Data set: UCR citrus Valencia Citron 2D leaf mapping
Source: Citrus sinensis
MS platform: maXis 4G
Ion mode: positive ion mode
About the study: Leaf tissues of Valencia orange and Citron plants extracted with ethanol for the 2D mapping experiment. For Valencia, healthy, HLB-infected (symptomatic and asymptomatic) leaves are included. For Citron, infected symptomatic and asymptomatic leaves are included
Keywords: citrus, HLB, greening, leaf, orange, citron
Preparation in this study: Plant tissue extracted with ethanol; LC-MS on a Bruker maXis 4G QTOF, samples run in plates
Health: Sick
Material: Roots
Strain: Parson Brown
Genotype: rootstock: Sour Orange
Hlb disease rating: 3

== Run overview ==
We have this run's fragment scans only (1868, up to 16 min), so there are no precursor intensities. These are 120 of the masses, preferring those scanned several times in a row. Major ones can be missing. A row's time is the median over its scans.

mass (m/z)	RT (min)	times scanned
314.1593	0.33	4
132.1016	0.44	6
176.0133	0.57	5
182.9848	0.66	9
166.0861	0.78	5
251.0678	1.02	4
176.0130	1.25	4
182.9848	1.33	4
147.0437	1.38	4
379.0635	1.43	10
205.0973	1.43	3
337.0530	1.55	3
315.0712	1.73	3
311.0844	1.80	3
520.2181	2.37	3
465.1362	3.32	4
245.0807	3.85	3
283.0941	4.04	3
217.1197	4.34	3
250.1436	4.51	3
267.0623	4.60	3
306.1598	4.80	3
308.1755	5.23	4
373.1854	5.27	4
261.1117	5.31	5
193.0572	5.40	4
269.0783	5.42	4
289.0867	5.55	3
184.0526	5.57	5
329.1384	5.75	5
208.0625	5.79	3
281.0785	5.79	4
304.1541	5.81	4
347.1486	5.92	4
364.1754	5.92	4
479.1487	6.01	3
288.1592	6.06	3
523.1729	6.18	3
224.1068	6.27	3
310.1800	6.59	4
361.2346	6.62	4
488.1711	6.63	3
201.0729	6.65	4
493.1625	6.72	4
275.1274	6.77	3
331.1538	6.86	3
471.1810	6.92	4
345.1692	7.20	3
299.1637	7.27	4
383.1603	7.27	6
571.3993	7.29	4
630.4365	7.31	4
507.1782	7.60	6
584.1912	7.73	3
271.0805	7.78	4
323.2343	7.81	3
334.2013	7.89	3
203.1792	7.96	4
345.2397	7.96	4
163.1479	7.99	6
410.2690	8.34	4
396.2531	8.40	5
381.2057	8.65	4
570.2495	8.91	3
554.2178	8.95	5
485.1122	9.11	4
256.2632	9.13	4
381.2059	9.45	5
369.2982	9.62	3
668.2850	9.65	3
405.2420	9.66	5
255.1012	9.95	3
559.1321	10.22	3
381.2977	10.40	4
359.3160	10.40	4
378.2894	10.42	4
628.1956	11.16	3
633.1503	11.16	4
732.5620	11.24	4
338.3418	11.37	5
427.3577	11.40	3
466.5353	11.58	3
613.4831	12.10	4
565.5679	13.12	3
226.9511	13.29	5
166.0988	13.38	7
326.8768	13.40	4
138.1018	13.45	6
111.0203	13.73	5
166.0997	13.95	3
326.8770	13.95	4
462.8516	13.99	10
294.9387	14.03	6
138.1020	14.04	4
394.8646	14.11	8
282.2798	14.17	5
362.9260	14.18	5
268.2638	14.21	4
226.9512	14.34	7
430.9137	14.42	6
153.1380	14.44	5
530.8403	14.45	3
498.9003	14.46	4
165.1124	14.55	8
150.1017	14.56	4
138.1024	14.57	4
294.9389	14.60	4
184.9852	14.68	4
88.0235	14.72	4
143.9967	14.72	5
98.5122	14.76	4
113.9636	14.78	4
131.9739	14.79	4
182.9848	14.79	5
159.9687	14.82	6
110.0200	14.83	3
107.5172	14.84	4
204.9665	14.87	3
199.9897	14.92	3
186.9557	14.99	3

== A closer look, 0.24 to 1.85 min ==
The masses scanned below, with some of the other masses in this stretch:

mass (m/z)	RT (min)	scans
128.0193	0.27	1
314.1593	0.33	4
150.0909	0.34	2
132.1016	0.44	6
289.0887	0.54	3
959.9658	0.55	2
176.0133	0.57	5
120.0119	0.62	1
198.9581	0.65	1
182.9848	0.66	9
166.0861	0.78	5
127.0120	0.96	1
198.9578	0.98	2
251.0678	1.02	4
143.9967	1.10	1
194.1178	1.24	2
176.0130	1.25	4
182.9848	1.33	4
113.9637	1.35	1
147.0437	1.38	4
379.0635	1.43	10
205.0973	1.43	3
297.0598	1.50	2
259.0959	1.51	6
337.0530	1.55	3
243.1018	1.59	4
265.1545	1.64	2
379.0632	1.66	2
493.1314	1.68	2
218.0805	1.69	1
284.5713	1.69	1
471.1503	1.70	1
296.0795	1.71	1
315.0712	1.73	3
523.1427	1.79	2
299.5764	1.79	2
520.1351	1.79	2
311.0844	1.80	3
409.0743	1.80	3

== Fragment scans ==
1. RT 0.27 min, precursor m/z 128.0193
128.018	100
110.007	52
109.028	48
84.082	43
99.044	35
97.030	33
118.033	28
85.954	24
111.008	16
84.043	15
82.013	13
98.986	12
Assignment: Losses from the precursor: CH2O2 to 82.013.

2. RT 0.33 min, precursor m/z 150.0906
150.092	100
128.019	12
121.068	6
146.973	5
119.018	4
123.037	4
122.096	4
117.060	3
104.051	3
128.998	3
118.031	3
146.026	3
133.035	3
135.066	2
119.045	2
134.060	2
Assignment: Losses from the precursor: CO to 122.096. Best ion formula, uncertain: C9H12NO+. A better scan would help confirm this.

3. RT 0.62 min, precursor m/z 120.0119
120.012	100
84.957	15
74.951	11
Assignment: Best ion formula, uncertain: C3H6NO2S+. A better scan would help confirm this.

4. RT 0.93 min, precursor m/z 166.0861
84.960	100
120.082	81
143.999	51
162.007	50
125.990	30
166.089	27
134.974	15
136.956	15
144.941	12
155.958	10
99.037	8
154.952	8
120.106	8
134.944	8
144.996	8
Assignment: Likely Phenylalanine, NC(Cc1ccccc1)C(=O)O (C9H11NO2, [M+H]+). Some main peaks are unassigned, so the spectrum may be mixed.

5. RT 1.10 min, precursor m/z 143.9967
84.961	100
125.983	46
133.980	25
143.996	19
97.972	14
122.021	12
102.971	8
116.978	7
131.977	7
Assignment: Likely inorganic or metal-containing ion. Estimated probability 0.80.

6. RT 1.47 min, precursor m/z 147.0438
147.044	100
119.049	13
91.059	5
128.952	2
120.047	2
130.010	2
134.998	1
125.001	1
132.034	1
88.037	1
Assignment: Losses from the precursor: CO to 119.049. Composition C9H7O2+; not identified further. A better scan would help confirm this.

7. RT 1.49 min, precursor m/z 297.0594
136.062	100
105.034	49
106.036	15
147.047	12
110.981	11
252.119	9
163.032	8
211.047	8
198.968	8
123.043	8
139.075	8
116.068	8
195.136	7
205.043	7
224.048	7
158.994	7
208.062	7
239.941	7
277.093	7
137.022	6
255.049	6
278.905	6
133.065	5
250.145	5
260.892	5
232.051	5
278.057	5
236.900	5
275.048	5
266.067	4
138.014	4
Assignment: Best ion formula, uncertain: C13H13O8+. A better scan would help confirm this. Some main peaks are unassigned, so the spectrum may be mixed.

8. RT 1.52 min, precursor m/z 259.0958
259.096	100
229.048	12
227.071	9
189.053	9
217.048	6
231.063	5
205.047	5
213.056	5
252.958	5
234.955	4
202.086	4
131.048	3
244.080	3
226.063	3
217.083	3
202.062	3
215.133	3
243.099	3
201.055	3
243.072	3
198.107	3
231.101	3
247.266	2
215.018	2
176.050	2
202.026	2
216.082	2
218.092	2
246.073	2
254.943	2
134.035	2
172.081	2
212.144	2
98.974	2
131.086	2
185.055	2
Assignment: Losses from the precursor: CO to 231.101, C2H4 to 231.063, CH4O to 227.071, C3H6 to 217.048. Peaks explained: 231.063 C13H11O4+, 229.048 C13H9O4+, 227.071 C14H11O3+, 217.048 C12H9O4+, 213.056 C13H9O3+, 189.053 C11H9O3+. Best ion formula, uncertain: C15H15O4+. Estimated probability 0.87.
Chance of each structure for C15H14O4 [M+H]+:
- 5-Methoxyseselin, COc1cc2c(c3oc(=O)ccc13)C=CC(C)(C)O2: 7%
- 4-methoxy-8,8-dimethylpyrano[2,3-f]chromen-2-one, COc1cc(=O)oc2c3c(ccc12)OC(C)(C)C=C3: 5%
- none of these: 88%

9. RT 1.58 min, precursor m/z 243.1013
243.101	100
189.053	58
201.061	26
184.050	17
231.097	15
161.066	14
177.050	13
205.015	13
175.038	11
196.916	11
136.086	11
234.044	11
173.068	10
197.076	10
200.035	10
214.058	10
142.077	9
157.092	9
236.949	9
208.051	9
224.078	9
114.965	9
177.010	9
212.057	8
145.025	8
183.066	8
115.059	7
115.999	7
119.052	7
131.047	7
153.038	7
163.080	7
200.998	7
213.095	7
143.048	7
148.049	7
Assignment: Losses from the precursor: C5H8 to 175.038. Best ion formula, uncertain: C15H15O3+. Some main peaks are unassigned, so the spectrum may be mixed.

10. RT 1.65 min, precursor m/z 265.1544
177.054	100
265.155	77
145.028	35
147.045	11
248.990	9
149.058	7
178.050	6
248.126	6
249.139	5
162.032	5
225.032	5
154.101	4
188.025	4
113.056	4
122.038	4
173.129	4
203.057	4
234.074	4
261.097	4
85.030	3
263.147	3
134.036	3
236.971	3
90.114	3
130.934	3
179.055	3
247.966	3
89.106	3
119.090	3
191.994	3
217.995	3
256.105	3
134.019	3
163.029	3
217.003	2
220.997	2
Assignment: Fragment formulas: 177.054 C10H9O3+, 145.028 C9H5O2+. Tentatively Feruloylputrescine, COc1cc(C=CC(=O)NCCCCN)ccc1O or a related isomer (C14H20N2O3, [M+H]+). Estimated probability 0.58. Class: Cinnamic acids and derivatives.
Chance of each structure for C14H20N2O3 [M+H]+:
- Feruloylputrescine, COc1cc(C=CC(=O)NCCCCN)ccc1O: 41%
- COc1ccc(C=CC(=O)NCCCCN)cc1O: 35%
- none of these: 24%

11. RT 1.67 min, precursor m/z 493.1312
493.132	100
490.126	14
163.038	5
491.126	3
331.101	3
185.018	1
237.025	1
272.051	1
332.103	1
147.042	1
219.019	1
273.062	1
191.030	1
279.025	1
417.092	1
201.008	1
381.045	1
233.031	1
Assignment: Assigned product ions: 273.062 C11H13O8+, 237.025 C7H9O9+, 191.030 C8H8NaO4+, 147.042 C7H8NaO2+. Composition C21H26NaO12+; not identified further.

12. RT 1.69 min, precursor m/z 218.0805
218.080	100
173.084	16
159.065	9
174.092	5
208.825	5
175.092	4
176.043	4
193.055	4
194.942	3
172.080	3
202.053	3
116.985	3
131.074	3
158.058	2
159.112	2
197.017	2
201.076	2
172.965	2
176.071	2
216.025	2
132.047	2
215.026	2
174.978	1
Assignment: Losses from the precursor: C2H2O to 176.071, CO2 to 174.092, C2H4O2 to 158.058. Fragments: 176.071 C10H10NO2+, 174.092 C11H12NO+. Ion C12H12NO3+, likely [M+H]+ of C12H11NO3; structure open.

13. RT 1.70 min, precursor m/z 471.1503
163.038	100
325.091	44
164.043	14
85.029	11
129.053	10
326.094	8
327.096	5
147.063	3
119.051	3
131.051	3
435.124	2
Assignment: Losses from the precursor: C6H10O4 to 325.091. Ion C21H27O12+, likely [M+H]+ of C21H26O12; structure open. A better scan would help confirm this. Estimated probability 0.75.
Chance of each structure for C21H26O12 [M+H]+:
- CC1OC(OCC2OC(Oc3ccc4ccc(=O)oc4c3)C(O)C(O)C2O)C(O)C(O)C1O: 11%
- none of these: 89%

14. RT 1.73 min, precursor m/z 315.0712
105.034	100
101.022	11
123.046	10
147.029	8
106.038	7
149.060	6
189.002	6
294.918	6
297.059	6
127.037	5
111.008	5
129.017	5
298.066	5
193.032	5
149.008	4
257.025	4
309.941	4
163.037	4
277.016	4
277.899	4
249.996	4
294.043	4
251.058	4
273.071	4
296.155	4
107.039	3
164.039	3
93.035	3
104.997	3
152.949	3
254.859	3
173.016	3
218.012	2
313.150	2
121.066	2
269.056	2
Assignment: Assigned ions: 147.029 C5H7O5+, 105.034 C7H5O+. Tentatively 2-benzoyloxy-3,4,5-trihydroxyhexanedioic acid, O=C(OC(C(=O)O)C(O)C(O)C(O)C(=O)O)c1ccccc1 (C13H14O9, [M+H]+). Estimated probability 0.60.
Chance of each structure for C13H14O9 [M+H]+:
- 2-benzoyloxy-3,4,5-trihydroxyhexanedioic acid, O=C(OC(C(=O)O)C(O)C(O)C(O)C(=O)O)c1ccccc1: 60%
- none of these: 40%

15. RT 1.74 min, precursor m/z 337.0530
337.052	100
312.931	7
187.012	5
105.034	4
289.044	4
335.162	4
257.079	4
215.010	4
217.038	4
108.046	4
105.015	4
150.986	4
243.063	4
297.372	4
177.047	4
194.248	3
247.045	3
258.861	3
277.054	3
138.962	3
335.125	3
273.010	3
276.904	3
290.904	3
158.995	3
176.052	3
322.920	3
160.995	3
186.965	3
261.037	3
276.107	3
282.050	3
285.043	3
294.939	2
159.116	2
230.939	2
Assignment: Composition C13H14NaO9+; not identified further. Another ion of the same compound would help confirm this.

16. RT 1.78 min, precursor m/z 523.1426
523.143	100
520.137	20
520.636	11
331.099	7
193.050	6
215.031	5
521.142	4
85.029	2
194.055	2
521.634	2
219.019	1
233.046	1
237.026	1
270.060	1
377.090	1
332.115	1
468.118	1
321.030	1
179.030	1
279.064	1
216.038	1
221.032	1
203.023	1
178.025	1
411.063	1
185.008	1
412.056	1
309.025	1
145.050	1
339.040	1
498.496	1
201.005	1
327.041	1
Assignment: Fragment formulas: 237.026 C7H9O9+, 233.046 C12H9O5+, 215.031 C10H8NaO4+, 193.050 C10H9O4+, 85.029 C4H5O2+. Composition C22H28NaO13+; not identified further.

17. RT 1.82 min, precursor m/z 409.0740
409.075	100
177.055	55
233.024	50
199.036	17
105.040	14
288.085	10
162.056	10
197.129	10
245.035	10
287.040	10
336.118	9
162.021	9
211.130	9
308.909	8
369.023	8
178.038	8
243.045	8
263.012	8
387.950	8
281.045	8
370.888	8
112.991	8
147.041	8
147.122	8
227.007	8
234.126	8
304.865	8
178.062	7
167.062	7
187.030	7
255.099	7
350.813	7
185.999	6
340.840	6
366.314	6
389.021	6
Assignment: Fragment formulas: 287.040 C11H11O9+, 199.036 C10H8NaO3+, 177.055 C10H9O3+. Best ion formula, uncertain: C16H18NaO11+. Estimated probability 0.58.
Chance of each structure for C16H18O11 [M+Na]+:
- O-Feruloylgalactaric acid, COc1cc(C=CC(=O)OC(C(=O)O)C(O)C(O)C(O)C(=O)O)ccc1O: 20%
- none of these: 80%

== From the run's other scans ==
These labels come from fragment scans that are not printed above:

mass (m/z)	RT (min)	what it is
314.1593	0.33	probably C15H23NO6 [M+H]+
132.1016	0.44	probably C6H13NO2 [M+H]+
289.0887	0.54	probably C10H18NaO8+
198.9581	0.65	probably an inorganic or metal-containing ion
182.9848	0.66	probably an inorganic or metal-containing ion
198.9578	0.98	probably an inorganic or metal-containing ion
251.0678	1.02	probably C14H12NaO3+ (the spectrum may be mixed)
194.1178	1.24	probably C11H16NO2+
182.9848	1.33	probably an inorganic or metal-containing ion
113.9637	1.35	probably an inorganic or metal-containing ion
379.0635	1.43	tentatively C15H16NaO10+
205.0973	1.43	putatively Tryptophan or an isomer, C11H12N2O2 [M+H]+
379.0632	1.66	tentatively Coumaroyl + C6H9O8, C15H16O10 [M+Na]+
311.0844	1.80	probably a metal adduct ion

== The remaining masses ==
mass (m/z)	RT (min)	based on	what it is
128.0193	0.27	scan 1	unassigned
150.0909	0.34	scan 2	tentatively C9H12NO+
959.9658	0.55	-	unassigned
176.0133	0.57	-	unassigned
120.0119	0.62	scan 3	tentatively C3H6NO2S+
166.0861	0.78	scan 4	likely Phenylalanine, C9H11NO2 [M+H]+ (the spectrum may be mixed)
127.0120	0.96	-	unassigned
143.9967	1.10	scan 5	probably an inorganic or metal-containing ion
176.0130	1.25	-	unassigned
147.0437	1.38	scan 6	probably C9H7O2+
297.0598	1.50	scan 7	tentatively C13H13O8+ (the spectrum may be mixed)
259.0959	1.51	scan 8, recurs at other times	tentatively C15H15O4+ (perhaps background, or a peak's tail)
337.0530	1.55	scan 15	probably C13H14NaO9+
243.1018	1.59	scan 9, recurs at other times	tentatively C15H15O3+ (the spectrum may be mixed) (perhaps background, or a peak's tail)
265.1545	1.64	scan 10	tentatively Feruloylputrescine or an isomer, C14H20N2O3 [M+H]+
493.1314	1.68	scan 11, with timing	probably [M+Na]+ of the molecule that gives 471.1503 (C21H26O12)
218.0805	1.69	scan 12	probably C12H11NO3 [M+H]+
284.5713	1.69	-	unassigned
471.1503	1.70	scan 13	probably C21H26O12 [M+H]+
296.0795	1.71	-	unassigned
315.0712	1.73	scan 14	tentatively 2-benzoyloxy-3,4,5-trihydroxyhexanedioic acid, C13H14O9 [M+H]+
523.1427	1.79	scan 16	probably C22H28NaO13+
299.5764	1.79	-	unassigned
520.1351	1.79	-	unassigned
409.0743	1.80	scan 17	tentatively C16H18NaO11+

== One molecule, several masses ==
- At 1.70 min, 2 masses probably come from one molecule, C21H26O12: 471.1503 [M+H]+ and 493.1314 [M+Na]+.